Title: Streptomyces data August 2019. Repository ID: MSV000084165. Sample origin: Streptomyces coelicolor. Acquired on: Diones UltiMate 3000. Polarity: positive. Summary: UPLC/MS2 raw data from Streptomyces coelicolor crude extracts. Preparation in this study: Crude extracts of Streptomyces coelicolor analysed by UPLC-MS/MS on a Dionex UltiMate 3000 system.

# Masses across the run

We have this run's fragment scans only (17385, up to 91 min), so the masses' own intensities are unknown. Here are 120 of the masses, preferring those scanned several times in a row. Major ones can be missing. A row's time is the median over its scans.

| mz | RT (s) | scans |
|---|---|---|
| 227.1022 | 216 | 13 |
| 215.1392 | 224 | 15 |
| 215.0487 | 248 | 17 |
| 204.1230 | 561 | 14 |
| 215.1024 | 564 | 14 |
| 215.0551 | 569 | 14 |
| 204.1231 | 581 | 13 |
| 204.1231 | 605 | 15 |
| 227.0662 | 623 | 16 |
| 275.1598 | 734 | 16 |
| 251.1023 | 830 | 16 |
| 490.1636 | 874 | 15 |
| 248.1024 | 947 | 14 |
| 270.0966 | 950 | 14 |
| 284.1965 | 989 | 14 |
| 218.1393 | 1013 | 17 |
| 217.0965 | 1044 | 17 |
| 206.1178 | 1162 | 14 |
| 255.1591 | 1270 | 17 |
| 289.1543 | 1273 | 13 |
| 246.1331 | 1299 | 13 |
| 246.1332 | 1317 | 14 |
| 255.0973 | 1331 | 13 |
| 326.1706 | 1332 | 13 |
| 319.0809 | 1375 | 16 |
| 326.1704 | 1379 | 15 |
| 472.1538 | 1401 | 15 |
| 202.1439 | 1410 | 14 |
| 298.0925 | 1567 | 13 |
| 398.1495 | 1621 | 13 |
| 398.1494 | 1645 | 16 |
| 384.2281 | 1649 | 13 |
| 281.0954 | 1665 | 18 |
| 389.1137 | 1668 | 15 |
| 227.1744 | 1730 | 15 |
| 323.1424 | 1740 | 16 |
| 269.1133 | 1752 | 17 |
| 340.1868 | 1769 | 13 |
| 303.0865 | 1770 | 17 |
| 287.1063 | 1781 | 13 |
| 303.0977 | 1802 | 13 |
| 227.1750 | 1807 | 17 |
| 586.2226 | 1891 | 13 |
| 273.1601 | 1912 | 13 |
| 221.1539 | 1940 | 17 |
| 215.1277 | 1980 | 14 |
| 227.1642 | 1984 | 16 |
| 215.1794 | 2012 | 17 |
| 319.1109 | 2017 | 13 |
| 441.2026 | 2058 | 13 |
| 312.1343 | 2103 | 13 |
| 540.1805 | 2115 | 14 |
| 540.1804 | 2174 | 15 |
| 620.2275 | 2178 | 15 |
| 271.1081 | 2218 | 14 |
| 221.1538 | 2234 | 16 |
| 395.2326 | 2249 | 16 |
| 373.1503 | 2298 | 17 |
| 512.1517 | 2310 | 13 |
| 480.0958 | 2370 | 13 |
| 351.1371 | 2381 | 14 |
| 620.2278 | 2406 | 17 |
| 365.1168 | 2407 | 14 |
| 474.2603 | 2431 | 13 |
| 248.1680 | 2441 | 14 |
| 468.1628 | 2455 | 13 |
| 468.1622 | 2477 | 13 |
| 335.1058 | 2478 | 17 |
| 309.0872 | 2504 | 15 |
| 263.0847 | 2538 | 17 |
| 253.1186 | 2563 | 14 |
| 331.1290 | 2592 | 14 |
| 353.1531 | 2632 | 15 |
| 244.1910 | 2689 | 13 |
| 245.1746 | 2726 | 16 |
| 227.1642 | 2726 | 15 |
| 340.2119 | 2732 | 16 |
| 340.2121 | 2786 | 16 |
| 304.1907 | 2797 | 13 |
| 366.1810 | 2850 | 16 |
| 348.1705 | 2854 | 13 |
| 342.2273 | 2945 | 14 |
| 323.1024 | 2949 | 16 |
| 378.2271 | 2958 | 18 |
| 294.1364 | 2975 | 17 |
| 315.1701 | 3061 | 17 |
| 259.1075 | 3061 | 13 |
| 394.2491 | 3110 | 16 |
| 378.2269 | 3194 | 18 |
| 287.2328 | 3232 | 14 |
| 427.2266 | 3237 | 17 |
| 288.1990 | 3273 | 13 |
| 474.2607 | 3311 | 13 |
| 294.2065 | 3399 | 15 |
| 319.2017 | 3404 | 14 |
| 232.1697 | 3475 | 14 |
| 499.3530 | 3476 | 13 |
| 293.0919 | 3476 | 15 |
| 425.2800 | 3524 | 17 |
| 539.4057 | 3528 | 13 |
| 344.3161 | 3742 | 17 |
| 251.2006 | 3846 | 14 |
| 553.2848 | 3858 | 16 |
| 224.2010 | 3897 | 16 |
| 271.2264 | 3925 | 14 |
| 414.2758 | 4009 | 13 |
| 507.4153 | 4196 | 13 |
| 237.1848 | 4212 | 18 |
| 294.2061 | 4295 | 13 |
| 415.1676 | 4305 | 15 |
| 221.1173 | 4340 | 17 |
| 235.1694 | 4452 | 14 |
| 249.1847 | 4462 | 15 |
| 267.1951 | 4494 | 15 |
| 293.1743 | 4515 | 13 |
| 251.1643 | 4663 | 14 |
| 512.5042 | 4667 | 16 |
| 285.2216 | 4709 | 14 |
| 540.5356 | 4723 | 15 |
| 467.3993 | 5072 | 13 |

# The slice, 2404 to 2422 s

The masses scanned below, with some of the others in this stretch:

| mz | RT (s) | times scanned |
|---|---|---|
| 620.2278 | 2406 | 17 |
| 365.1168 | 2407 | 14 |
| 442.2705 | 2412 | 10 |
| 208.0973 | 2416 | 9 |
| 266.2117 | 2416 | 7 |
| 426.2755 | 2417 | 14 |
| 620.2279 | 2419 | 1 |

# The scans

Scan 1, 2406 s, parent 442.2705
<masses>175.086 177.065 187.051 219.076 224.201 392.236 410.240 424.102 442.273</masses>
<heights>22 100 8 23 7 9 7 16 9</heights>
Tentative formulas, best first: C25H36N3O4+ 0.25. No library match.

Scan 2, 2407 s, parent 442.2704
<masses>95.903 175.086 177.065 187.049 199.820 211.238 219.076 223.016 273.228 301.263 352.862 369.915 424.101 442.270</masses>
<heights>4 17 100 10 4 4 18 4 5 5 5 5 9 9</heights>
Best ion formula, uncertain: C25H36N3O4+. Another ion of the same compound would help confirm this. Estimated probability 0.57.
Peaks: 175.086 C10H11N2O+; 177.065 C9H9N2O2+; 187.049 C10H7N2O2+; 219.076 C11H11N2O3+; 301.263 C20H33N2+; 442.270 C25H36N3O4+ precursor

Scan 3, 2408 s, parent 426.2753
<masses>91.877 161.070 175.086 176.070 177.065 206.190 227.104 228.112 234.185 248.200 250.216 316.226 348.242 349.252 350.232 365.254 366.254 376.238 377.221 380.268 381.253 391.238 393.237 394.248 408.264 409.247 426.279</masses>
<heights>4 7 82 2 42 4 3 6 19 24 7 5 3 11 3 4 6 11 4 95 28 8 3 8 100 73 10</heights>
C25H36N3O3+; most likely C25H35N3O3 as [M+H]+. No structure assigned. Estimated probability 0.72.
Peaks: 161.070 C9H9N2O+; 175.086 C10H11N2O+; 177.065 C9H9N2O2+; 228.112 C13H14N3O+; 234.185 C15H24NO+; 248.200 C16H26NO+; 250.216 C16H28NO+; 316.226 C20H30NO2+; 366.254 C23H32N3O+ (loss of C2H4O2); 376.238 C24H30N3O+; 380.268 C24H34N3O+ (loss of CH2O2); 381.253 C24H33N2O2+ (loss of CH3NO); 391.238 C25H31N2O2+ (loss of H2O + NH3); 394.248 C24H32N3O2+ (loss of CH4O); 408.264 C25H34N3O2+ (loss of H2O); 409.247 C25H33N2O3+ (loss of NH3); 426.279 C25H36N3O3+ precursor

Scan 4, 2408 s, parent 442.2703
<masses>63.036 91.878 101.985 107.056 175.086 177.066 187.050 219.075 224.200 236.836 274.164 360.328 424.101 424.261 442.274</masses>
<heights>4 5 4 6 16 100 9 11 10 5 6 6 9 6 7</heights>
Best ion formula, uncertain: C25H36N3O4+. Another ion of the same compound would help confirm this. Estimated probability 0.68.
Peaks: 175.086 C10H11N2O+; 177.066 C9H9N2O2+; 187.050 C10H7N2O2+; 219.075 C11H11N2O3+; 224.200 C14H26NO+; 424.261 C25H34N3O3+ (loss of H2O); 442.274 C25H36N3O4+ precursor

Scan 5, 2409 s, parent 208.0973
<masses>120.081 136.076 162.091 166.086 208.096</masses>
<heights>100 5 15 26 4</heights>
Tentatively N-acetylphenylalanine, CC(=O)NC(Cc1ccccc1)C(=O)O (C11H13NO3, [M+H]+). Estimated probability 0.61.
Peaks: 120.081 C8H10N+ (loss of C3H4O3); 136.076 C8H10NO+ (loss of C3H4O2); 162.091 C10H12NO+ (loss of CH2O2); 166.086 C9H12NO2+ (loss of C2H2O); 208.096 C11H14NO3+ precursor
Candidates for C11H13NO3 [M+H]+, with the chance of each: N-acetylphenylalanine, CC(=O)NC(Cc1ccccc1)C(=O)O: 61%; none of these: 39%

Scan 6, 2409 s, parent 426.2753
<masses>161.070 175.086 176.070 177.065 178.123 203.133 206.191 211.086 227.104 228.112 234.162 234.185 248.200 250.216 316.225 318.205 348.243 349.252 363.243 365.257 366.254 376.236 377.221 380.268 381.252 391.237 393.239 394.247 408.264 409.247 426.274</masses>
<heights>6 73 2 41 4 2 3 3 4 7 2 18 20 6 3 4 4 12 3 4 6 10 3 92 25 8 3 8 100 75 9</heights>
C25H36N3O3+; most likely C25H35N3O3 as [M+H]+. No structure assigned. Estimated probability 0.72.
Peaks: 161.070 C9H9N2O+; 175.086 C10H11N2O+; 177.065 C9H9N2O2+; 228.112 C13H14N3O+; 234.185 C15H24NO+; 248.200 C16H26NO+; 250.216 C16H28NO+; 348.243 C23H30N3+ (loss of C2H6O3); 365.257 C24H33N2O+ (loss of CH3NO2); 366.254 C23H32N3O+ (loss of C2H4O2); 376.236 C24H30N3O+; 380.268 C24H34N3O+ (loss of CH2O2); 381.252 C24H33N2O2+ (loss of CH3NO); 391.237 C25H31N2O2+ (loss of H2O + NH3); 394.247 C24H32N3O2+ (loss of CH4O); 408.264 C25H34N3O2+ (loss of H2O); 409.247 C25H33N2O3+ (loss of NH3); 426.274 C25H36N3O3+ precursor

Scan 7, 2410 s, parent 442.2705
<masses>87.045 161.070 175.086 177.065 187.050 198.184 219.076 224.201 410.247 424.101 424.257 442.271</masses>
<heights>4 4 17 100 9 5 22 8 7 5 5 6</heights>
Best ion formula, uncertain: C25H36N3O4+. Another ion of the same compound would help confirm this. Estimated probability 0.52.
Peaks: 87.045 C4H7O2+; 161.070 C9H9N2O+; 175.086 C10H11N2O+; 177.065 C9H9N2O2+; 187.050 C10H7N2O2+; 198.184 C12H24NO+; 219.076 C11H11N2O3+; 224.201 C14H26NO+; 424.257 C25H34N3O3+ (loss of H2O); 442.271 C25H36N3O4+ precursor

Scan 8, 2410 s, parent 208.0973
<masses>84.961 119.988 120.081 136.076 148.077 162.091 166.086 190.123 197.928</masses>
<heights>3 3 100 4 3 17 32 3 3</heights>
Tentatively N-acetylphenylalanine, CC(=O)NC(Cc1ccccc1)C(=O)O (C11H13NO3, [M+H]+). Estimated probability 0.61.
Peaks: 120.081 C8H10N+ (loss of C3H4O3); 162.091 C10H12NO+ (loss of CH2O2); 166.086 C9H12NO2+ (loss of C2H2O)
Candidates for C11H13NO3 [M+H]+, with the chance of each: N-acetylphenylalanine, CC(=O)NC(Cc1ccccc1)C(=O)O: 61%; none of these: 39%

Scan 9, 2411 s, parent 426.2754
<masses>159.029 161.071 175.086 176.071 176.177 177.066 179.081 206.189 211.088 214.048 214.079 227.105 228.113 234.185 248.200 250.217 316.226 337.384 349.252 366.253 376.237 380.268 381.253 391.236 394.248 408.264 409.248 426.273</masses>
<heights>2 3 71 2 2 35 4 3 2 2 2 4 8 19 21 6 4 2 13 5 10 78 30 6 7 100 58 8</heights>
C25H36N3O3+; most likely C25H35N3O3 as [M+H]+. No structure assigned. Estimated probability 0.72.
Peaks: 175.086 C10H11N2O+; 177.066 C9H9N2O2+; 228.113 C13H14N3O+; 234.185 C15H24NO+; 248.200 C16H26NO+; 250.217 C16H28NO+; 366.253 C23H32N3O+ (loss of C2H4O2); 376.237 C24H30N3O+; 380.268 C24H34N3O+ (loss of CH2O2); 381.253 C24H33N2O2+ (loss of CH3NO); 391.236 C25H31N2O2+ (loss of H2O + NH3); 394.248 C24H32N3O2+ (loss of CH4O); 408.264 C25H34N3O2+ (loss of H2O); 409.248 C25H33N2O3+ (loss of NH3); 426.273 C25H36N3O3+ precursor

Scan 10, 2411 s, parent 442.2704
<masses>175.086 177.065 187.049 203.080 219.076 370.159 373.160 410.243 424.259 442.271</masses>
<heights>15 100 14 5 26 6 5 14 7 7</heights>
Best ion formula, uncertain: C25H36N3O4+. Another ion of the same compound would help confirm this. Estimated probability 0.66.
Peaks: 175.086 C10H11N2O+; 177.065 C9H9N2O2+; 187.049 C10H7N2O2+; 203.080 C11H11N2O2+; 219.076 C11H11N2O3+; 410.243 C24H32N3O3+ (loss of CH4O); 424.259 C25H34N3O3+ (loss of H2O); 442.271 C25H36N3O4+ precursor

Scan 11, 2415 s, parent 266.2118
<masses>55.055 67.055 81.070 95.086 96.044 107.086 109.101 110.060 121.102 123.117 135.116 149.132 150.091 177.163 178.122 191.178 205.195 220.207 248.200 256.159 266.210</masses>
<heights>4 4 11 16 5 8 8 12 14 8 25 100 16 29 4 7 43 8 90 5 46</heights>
C16H28NO2+; most likely C16H27NO2 as [M+H]+. No structure assigned. Estimated probability 0.78.
Peaks: 55.055 C4H7+; 81.070 C6H9+; 95.086 C7H11+; 96.044 C5H6NO+; 107.086 C8H11+; 109.101 C8H13+; 110.060 C6H8NO+; 121.102 C9H13+; 123.117 C9H15+; 135.116 C10H15+; 149.132 C11H17+; 150.091 C9H12NO+; 177.163 C13H21+ (loss of C3H7NO2); 178.122 C11H16NO+ (loss of C5H12O); 191.178 C14H23+ (loss of C2H5NO2); 205.195 C15H25+ (loss of CH3NO2); 220.207 C15H26N+ (loss of CH2O2); 248.200 C16H26NO+ (loss of H2O); 266.210 C16H28NO2+ precursor

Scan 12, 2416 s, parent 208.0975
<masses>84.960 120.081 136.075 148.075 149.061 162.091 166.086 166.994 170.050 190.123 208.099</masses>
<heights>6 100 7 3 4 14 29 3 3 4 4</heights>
Neutral formula C11H13NO3 ([M+H]+); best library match N-acetylphenylalanine, SMILES CC(=O)NC(Cc1ccccc1)C(=O)O.
Peaks: 120.081 C8H10N+ phenylalanine immonium; 149.061 C9H9O2+ (loss of C2H5NO); 162.091 C10H12NO+ (loss of CH2O2); 166.086 C9H12NO2+ (loss of C2H2O); 208.099 C11H14NO3+ precursor

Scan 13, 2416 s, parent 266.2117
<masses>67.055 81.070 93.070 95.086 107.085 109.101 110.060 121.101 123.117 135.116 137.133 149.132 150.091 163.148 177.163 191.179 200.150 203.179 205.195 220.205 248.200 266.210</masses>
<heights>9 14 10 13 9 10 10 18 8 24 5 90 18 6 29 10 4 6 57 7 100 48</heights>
C16H28NO2+; most likely C16H27NO2 as [M+H]+. No structure assigned. Estimated probability 0.78.
Peaks: 67.055 C5H7+; 81.070 C6H9+; 93.070 C7H9+; 95.086 C7H11+; 107.085 C8H11+; 109.101 C8H13+; 110.060 C6H8NO+; 121.101 C9H13+; 123.117 C9H15+; 135.116 C10H15+; 137.133 C10H17+; 149.132 C11H17+; 150.091 C9H12NO+; 163.148 C12H19+; 177.163 C13H21+ (loss of C3H7NO2); 191.179 C14H23+ (loss of C2H5NO2); 203.179 C15H23+ (loss of CH5NO2); 205.195 C15H25+ (loss of CH3NO2); 220.205 C15H26N+ (loss of CH2O2); 248.200 C16H26NO+ (loss of H2O); 266.210 C16H28NO2+ precursor

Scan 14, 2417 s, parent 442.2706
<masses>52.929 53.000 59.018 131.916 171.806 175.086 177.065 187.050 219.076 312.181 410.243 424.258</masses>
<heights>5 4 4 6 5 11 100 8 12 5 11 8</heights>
Composition C25H36N3O4+; not identified further. Another ion of the same compound would help confirm this. Estimated probability 0.91.
Peaks: 175.086 C10H11N2O+; 177.065 C9H9N2O2+; 187.050 C10H7N2O2+; 219.076 C11H11N2O3+; 410.243 C24H32N3O3+ (loss of CH4O); 424.258 C25H34N3O3+ (loss of H2O)

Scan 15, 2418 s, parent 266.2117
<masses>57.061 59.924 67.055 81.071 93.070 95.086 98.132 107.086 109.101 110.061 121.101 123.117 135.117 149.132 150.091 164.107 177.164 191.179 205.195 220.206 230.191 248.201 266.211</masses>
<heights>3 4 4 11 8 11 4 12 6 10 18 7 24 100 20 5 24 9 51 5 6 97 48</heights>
Composition C16H28NO2+; not identified further. Estimated probability 1.00.
Peaks: 67.055 C5H7+; 81.071 C6H9+; 93.070 C7H9+; 95.086 C7H11+; 107.086 C8H11+; 109.101 C8H13+; 110.061 C6H8NO+; 121.101 C9H13+; 123.117 C9H15+; 135.117 C10H15+; 149.132 C11H17+; 150.091 C9H12NO+; 164.107 C10H14NO+; 177.164 C13H21+ (loss of C3H7NO2); 191.179 C14H23+ (loss of C2H5NO2); 205.195 C15H25+ (loss of CH3NO2); 220.206 C15H26N+ (loss of CH2O2); 230.191 C16H24N+ (loss of 2 H2O); 248.201 C16H26NO+ (loss of H2O); 266.211 C16H28NO2+ precursor

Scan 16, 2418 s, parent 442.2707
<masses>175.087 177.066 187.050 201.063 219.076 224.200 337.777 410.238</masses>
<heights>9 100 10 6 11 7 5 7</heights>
Composition C25H36N3O4+; not identified further. Another ion of the same compound would help confirm this. Estimated probability 0.91.
Peaks: 175.087 C10H11N2O+; 177.066 C9H9N2O2+; 187.050 C10H7N2O2+; 219.076 C11H11N2O3+; 224.200 C14H26NO+

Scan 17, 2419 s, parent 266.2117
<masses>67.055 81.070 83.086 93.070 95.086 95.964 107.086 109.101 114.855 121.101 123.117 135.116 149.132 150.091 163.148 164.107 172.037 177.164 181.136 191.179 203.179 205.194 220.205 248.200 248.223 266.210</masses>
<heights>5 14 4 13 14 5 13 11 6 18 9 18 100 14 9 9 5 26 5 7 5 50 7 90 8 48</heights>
Composition C16H28NO2+; not identified further. Estimated probability 1.00.
Peaks: 67.055 C5H7+; 81.070 C6H9+; 83.086 C6H11+; 93.070 C7H9+; 95.086 C7H11+; 107.086 C8H11+; 109.101 C8H13+; 121.101 C9H13+; 123.117 C9H15+; 135.116 C10H15+; 149.132 C11H17+; 150.091 C9H12NO+; 163.148 C12H19+; 164.107 C10H14NO+; 177.164 C13H21+ (loss of C3H7NO2); 191.179 C14H23+ (loss of C2H5NO2); 203.179 C15H23+ (loss of CH5NO2); 205.194 C15H25+ (loss of CH3NO2); 220.205 C15H26N+ (loss of CH2O2); 248.200 C16H26NO+ (loss of H2O); 266.210 C16H28NO2+ precursor

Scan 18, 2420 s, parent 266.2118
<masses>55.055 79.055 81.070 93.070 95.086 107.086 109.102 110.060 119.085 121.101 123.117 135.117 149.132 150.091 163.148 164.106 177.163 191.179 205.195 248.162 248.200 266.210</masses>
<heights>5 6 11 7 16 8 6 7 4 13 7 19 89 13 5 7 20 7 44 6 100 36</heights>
Composition C16H28NO2+; not identified further. Estimated probability 1.00.
Peaks: 55.055 C4H7+; 79.055 C6H7+; 81.070 C6H9+; 93.070 C7H9+; 95.086 C7H11+; 107.086 C8H11+; 109.102 C8H13+; 110.060 C6H8NO+; 119.085 C9H11+; 121.101 C9H13+; 123.117 C9H15+; 135.117 C10H15+; 149.132 C11H17+; 150.091 C9H12NO+; 163.148 C12H19+; 164.106 C10H14NO+; 177.163 C13H21+ (loss of C3H7NO2); 191.179 C14H23+ (loss of C2H5NO2); 205.195 C15H25+ (loss of CH3NO2); 248.200 C16H26NO+ (loss of H2O); 266.210 C16H28NO2+ precursor

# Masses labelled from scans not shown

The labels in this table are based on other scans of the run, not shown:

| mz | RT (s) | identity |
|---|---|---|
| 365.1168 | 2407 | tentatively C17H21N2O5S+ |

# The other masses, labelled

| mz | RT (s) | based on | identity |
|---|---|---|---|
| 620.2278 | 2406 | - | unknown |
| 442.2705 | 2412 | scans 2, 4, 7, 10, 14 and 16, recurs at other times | tentatively C25H36N3O4+ (perhaps background, or a peak's tail) |
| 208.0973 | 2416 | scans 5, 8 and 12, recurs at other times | putatively N-acetylphenylalanine, C11H13NO3 [M+H]+ (perhaps background, or a peak's tail) |
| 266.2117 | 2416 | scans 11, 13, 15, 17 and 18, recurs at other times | probably C16H27NO2 [M+H]+ (perhaps background, or a peak's tail) |
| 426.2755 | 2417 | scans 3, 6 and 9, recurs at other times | probably C25H35N3O3 [M+H]+ (perhaps background, or a peak's tail) |
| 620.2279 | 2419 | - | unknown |